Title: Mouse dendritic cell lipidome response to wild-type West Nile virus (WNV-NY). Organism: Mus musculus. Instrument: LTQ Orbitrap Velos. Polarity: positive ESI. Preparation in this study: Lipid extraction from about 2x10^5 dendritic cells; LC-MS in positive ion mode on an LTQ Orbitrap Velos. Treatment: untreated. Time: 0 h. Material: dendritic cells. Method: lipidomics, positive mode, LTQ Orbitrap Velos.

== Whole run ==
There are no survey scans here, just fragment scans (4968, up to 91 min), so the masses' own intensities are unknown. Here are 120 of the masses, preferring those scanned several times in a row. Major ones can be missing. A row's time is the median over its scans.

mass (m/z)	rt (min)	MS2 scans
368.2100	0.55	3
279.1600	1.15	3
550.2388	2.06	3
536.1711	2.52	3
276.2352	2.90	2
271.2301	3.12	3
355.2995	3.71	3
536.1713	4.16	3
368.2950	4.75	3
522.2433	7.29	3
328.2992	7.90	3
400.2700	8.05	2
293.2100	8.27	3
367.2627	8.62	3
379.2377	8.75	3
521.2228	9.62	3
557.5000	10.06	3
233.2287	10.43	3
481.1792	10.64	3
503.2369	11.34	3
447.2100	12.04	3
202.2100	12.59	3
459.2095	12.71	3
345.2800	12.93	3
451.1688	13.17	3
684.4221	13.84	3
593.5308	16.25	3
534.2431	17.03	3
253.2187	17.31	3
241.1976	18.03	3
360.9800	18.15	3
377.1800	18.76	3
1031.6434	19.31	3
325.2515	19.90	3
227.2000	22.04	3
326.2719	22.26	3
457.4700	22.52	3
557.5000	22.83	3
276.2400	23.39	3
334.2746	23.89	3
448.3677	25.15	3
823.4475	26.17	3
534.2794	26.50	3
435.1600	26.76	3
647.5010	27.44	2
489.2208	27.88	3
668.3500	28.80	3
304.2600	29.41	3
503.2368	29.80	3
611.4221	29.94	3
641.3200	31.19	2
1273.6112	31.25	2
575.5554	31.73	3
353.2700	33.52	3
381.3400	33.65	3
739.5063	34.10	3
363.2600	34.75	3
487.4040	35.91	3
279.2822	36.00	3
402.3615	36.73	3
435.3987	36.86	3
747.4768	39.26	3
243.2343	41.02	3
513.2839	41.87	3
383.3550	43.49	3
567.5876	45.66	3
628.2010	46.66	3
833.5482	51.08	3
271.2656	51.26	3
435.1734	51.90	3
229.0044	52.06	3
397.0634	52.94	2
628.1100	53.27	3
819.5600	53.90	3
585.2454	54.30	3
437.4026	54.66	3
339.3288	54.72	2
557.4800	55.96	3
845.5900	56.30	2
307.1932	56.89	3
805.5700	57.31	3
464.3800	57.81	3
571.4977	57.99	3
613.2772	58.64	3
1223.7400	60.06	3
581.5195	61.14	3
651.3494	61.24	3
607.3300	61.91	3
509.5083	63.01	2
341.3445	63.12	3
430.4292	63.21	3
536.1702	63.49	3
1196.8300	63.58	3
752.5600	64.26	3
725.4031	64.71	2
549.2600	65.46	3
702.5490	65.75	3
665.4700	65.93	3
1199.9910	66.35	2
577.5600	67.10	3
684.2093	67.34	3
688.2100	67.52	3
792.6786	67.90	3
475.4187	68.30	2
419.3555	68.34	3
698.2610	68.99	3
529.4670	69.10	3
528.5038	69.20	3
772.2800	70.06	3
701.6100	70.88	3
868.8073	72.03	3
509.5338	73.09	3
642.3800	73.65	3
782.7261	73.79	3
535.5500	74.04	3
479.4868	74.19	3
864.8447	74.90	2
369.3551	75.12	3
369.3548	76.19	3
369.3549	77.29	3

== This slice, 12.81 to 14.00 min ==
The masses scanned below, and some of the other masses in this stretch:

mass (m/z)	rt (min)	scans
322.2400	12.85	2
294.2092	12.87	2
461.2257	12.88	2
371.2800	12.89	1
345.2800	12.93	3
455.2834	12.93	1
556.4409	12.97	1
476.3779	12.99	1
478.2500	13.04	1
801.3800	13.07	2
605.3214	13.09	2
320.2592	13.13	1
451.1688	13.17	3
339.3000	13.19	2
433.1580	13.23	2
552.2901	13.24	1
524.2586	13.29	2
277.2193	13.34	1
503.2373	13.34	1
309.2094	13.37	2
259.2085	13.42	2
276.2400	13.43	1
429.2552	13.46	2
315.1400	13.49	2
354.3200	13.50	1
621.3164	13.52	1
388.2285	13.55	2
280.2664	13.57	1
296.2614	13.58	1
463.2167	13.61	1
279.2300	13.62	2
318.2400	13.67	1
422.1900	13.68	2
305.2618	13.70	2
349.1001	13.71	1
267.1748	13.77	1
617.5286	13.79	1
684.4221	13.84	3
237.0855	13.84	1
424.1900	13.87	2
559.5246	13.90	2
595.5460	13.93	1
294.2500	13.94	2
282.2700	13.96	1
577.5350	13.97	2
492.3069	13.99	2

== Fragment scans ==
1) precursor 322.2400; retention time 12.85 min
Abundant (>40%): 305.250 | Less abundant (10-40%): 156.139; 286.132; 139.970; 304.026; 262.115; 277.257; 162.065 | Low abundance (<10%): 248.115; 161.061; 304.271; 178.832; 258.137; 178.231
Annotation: Ion formula probably C19H32NO3+. A better scan would help confirm this.

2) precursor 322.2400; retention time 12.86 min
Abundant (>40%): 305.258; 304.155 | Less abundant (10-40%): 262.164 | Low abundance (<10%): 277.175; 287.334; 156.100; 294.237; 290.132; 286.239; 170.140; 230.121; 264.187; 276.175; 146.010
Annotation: Ion formula probably C19H32NO3+. Much of the strong signal is not assigned to this ion.

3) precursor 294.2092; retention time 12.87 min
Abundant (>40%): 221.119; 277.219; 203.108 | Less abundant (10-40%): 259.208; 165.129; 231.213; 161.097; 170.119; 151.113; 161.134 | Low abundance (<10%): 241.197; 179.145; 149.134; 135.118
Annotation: Ion formula probably C17H28NO3+. A better scan would help confirm this.
Annotated peaks: 135.118 C10H15+; 149.134 C11H17+; 151.113 C10H15O+; 161.097 C11H13O+; 161.134 C12H17+; 165.129 C11H17O+; 170.119 C9H16NO2+; 179.145 C12H19O+; 221.119 C13H17O3+ loss of C4H11N

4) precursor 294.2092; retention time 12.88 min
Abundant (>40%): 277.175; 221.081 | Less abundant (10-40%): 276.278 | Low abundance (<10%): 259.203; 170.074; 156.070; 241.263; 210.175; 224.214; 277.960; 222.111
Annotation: Composition C17H28NO3+; not identified further. A better scan would help confirm this. Much of the strong signal is not assigned to this ion.

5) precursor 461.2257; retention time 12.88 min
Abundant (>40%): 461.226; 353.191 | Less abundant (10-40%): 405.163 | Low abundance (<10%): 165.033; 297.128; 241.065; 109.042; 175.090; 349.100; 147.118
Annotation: Mass differences fit C4H8 to 405.163. Candidate ion formulas, none certain: C22H39O6P2+, score 0.43. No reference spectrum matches.

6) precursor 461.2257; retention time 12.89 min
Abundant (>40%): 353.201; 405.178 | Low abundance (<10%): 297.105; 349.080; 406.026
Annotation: Candidate ion formulas, none certain: C23H33N4O4S+, score 0.16. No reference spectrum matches.

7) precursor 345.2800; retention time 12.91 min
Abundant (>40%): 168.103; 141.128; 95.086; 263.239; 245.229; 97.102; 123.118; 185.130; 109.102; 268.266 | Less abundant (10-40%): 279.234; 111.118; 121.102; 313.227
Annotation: By mass alone: 141.128 C9H17O+, 123.118 C9H15+, 121.102 C9H13+, 111.118 C8H15+, 109.102 C8H13+, 97.102 C7H13+, 95.086 C7H11+. Formula: undetermined. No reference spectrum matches.

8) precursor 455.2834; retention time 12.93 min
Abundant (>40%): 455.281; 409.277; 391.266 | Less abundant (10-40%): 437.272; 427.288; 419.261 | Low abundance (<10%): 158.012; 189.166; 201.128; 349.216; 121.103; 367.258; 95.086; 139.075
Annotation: Ion formula probably C28H39O5+.
Annotated peaks: 95.086 C7H11+; 121.103 C9H13+; 189.166 C14H21+; 201.128 C14H17O+; 391.266 C27H35O2+ loss of CH2O2 + H2O; 409.277 C27H37O3+ loss of CH2O2; 419.261 C28H35O3+ loss of 2 H2O; 427.288 C27H39O4+ loss of CO; 437.272 C28H37O4+ loss of H2O; 455.281 C28H39O5+ (precursor)

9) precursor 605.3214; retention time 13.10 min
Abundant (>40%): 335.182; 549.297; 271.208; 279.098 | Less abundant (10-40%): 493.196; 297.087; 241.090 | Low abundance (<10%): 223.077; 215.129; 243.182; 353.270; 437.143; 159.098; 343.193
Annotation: Composition C33H51O6P2+; not identified further. A better scan would help confirm this.

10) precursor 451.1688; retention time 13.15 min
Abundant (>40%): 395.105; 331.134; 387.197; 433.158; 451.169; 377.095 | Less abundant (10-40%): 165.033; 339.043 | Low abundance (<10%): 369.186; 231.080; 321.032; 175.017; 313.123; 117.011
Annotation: Mass differences fit H2O to 433.158, C4H8 to 395.105. Candidate ion formulas, none certain: C19H33O8P2+, score 0.63. Top candidate: [M+H]+ of C19H32O8P2. If C19H33O8P2+: assigned ions: 433.158 C19H31O7P2+, 395.105 C15H25O8P2+, 377.095 C15H23O7P2+, 369.186 C19H30O5P+, 339.043 C11H17O8P2+, 321.032 C11H15O7P2+, 313.123 C15H22O5P+, 231.080 C10H16O4P+, 175.017 C6H8O4P+, 165.033 C5H10O4P+. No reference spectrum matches.

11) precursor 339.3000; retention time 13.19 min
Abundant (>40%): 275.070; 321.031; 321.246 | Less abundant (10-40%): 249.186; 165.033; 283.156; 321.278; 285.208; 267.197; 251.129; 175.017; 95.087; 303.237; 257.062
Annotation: By mass alone: 95.087 C7H11+. Formula: undetermined. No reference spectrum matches.

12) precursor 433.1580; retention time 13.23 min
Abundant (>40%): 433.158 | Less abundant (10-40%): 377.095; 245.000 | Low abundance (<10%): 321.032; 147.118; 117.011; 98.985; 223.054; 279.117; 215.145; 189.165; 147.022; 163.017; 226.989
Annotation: Mass differences fit C4H8 to 377.095. By mass alone: 147.118 C11H15+. Candidate ion formulas, none certain: C24H27NaO4P+, score 0.13. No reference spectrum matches.

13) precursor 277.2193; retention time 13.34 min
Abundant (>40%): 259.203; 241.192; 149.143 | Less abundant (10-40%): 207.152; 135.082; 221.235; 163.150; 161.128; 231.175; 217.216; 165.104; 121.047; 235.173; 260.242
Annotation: By mass alone: 163.150 C12H19+, 135.082 C9H11O+. Formula: undetermined. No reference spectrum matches.

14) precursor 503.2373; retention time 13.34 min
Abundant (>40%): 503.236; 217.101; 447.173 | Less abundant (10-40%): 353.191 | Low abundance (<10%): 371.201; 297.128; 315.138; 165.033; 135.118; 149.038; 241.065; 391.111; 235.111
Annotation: Mass differences fit C4H8 to 447.173. Candidate ion formulas, none certain: C24H41O7P2+, score 0.75. Top candidate: [M+H]+ of C24H40O7P2. If C24H41O7P2+: peaks explained: 447.173 C20H33O7P2+, 353.191 C19H30O4P+, 297.128 C15H22O4P+, 217.101 C10H18O3P+, 165.033 C5H10O4P+. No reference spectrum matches.

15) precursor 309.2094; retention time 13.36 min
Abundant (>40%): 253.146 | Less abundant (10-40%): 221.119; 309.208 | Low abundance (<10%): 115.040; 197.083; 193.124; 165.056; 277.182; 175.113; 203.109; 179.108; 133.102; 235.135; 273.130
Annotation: C18H29O4+; most likely C18H28O4 as [M+H]+. No structure assigned.
Annotated peaks: 115.040 C5H7O3+; 197.083 C10H13O4+; 221.119 C13H17O3+ loss of C5H12O; 253.146 C14H21O4+ loss of C4H8; 309.208 C18H29O4+ (precursor)

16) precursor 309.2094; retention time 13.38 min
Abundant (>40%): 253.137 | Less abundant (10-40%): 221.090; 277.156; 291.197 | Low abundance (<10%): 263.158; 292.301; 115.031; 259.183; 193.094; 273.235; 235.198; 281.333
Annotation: Ion formula probably C18H29O4+. A better scan would help confirm this. Much of the strong signal is not assigned to this ion.

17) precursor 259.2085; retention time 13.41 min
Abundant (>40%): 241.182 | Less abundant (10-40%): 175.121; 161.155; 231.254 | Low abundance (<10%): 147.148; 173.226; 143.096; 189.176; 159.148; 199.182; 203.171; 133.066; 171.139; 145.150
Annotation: Ion formula probably C18H27O+. A better scan would help confirm this. Much of the strong signal is not assigned to this ion.

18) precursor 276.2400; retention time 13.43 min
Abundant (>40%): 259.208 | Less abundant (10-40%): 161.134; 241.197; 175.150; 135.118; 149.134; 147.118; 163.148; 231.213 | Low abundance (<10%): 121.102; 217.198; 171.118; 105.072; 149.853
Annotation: Formula: undetermined. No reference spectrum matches.

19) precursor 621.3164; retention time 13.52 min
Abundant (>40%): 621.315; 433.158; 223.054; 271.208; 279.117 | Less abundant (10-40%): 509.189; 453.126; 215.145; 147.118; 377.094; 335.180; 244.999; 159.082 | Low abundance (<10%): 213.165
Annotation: C33H51O7P2+; most likely C33H50O7P2 as [M+H]+. No structure assigned.
Annotated peaks: 147.118 C11H15+; 159.082 C11H11O+; 213.165 C16H21+; 215.145 C15H19O+; 223.054 C11H12O3P+; 244.999 C5H11O7P2+; 271.208 C19H27O+; 279.117 C15H20O3P+; 335.180 C19H28O3P+; 377.094 C15H23O7P2+; 433.158 C19H31O7P2+; 453.126 C21H27O7P2+; 509.189 C25H35O7P2+; 621.315 C33H51O7P2+ (precursor)

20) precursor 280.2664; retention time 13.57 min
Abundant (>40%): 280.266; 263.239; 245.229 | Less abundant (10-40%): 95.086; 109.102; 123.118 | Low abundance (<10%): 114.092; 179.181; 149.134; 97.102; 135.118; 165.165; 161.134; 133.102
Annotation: Tentatively the lipid FA 18:2 amide (C18H33NO, [M+H]+).
Annotated peaks: 95.086 C7H11+; 97.102 C7H13+; 109.102 C8H13+; 114.092 C6H12NO+; 123.118 C9H15+; 133.102 C10H13+; 135.118 C10H15+; 149.134 C11H17+; 165.165 C12H21+; 179.181 C13H23+; 245.229 C18H29+ loss of H2O + NH3; 263.239 C18H31O+ loss of NH3; 280.266 C18H34NO+ (precursor)

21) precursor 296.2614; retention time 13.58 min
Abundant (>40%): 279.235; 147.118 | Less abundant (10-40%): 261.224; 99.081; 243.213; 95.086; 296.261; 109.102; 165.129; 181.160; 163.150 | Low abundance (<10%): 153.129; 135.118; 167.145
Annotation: Composition C18H34NO2+; not identified further.
Annotated peaks: 95.086 C7H11+; 99.081 C6H11O+; 109.102 C8H13+; 135.118 C10H15+; 147.118 C11H15+; 153.129 C10H17O+; 163.150 C12H19+; 165.129 C11H17O+; 167.145 C11H19O+; 181.160 C12H21O+; 243.213 C18H27+ loss of 2 H2O + NH3; 261.224 C18H29O+ loss of H2O + NH3; 279.235 C18H31O2+ loss of NH3; 296.261 C18H34NO2+ (precursor)

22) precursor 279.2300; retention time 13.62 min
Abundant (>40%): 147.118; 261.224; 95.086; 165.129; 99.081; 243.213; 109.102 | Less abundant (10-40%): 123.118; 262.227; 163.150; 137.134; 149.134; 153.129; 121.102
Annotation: By mass alone: 99.081 C6H11O+. Formula: undetermined. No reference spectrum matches.

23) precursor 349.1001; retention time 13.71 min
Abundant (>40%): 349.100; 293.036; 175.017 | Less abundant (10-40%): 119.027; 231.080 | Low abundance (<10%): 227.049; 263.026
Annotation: Mass differences fit C4H8 to 293.036. Candidate ion formulas, none certain: C14H23O6P2+, score 0.16. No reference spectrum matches.

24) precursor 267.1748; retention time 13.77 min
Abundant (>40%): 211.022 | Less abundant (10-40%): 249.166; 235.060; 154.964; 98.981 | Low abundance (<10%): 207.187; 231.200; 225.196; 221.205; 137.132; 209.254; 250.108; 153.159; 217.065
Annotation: Ion formula probably C12H28O4P+. A better scan would help confirm this. Much of the strong signal is not assigned to this ion.

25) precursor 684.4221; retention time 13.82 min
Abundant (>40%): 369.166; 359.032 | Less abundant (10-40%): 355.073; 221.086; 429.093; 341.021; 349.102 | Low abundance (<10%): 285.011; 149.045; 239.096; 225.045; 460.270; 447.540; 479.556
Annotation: Ion formula probably C32H62NO14+. This spectrum alone may not be enough to confirm it.

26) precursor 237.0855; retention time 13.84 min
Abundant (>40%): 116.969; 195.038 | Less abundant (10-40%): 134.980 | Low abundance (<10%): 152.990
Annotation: Likely calcium adduct ion: CaC8H21O3S+.

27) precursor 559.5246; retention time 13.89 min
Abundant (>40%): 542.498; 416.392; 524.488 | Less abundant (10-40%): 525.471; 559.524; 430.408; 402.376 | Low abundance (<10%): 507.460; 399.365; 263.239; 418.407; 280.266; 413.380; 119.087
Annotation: Ion formula probably C36H67N2O2+.
Annotated peaks: 119.087 C9H11+; 263.239 C18H31O+; 280.266 C18H34NO+; 399.365 C28H47O+; 402.376 C27H48NO+; 413.380 C29H49O+; 416.392 C28H50NO+; 418.407 C28H52NO+; 430.408 C29H52NO+; 524.488 C36H62NO+ loss of H2O + NH3; 542.498 C36H64NO2+ loss of NH3; 559.524 C36H67N2O2+ (precursor)

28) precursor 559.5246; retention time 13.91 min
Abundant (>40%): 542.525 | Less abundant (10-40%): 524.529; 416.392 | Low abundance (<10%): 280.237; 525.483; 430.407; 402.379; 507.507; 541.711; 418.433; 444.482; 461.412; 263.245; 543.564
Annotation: Likely inorganic or metal-containing ion.

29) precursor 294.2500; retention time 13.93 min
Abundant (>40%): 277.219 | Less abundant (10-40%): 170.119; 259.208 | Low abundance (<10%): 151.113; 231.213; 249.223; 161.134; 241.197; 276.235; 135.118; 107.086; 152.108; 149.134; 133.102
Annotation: Formula: undetermined. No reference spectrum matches.

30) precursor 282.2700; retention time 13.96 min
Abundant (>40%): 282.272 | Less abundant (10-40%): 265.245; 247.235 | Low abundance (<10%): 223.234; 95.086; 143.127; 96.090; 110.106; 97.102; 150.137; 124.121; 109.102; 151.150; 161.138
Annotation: Formula: undetermined. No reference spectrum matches.

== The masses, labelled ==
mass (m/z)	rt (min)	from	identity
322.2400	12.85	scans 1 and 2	tentatively C19H32NO3+
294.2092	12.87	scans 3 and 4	tentatively C17H28NO3+
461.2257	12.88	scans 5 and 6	not assigned
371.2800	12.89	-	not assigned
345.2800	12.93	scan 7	not assigned
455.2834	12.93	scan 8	tentatively C28H39O5+
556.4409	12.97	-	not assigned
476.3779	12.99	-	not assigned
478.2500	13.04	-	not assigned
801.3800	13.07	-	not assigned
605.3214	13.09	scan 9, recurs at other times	probably C33H51O6P2+ (perhaps background, or a peak's tail)
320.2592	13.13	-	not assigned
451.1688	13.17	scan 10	not assigned
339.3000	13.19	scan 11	not assigned
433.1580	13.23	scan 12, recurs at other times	not assigned (perhaps background, or a peak's tail)
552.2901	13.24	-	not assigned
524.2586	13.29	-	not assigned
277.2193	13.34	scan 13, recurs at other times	not assigned (perhaps background, or a peak's tail)
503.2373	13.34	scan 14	not assigned
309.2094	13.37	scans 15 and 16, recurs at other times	probably C18H28O4 [M+H]+ (perhaps background, or a peak's tail)
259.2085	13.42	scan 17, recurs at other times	tentatively C18H27O+ (the spectrum may be mixed) (perhaps background, or a peak's tail)
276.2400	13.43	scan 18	not assigned
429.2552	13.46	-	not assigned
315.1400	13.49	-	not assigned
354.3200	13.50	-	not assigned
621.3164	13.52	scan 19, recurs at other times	probably C33H50O7P2 [M+H]+ (perhaps background, or a peak's tail)
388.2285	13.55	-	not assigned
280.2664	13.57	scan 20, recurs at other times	tentatively FA 18:2 amide, C18H33NO [M+H]+ (perhaps background, or a peak's tail)
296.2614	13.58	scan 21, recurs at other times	C18H34NO2+ (perhaps background, or a peak's tail)
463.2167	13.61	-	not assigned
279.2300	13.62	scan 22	not assigned
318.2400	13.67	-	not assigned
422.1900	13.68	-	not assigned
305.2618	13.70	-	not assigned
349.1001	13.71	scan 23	not assigned
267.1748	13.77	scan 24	tentatively C12H28O4P+ (the spectrum may be mixed)
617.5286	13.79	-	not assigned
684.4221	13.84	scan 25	tentatively C32H62NO14+
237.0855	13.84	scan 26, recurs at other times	probably a calcium adduct ion (perhaps background, or a peak's tail)
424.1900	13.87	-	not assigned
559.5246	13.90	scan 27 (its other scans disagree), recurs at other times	tentatively C36H67N2O2+ (perhaps background, or a peak's tail)
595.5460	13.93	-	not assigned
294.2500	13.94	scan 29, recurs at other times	not assigned (perhaps background, or a peak's tail)
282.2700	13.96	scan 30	not assigned
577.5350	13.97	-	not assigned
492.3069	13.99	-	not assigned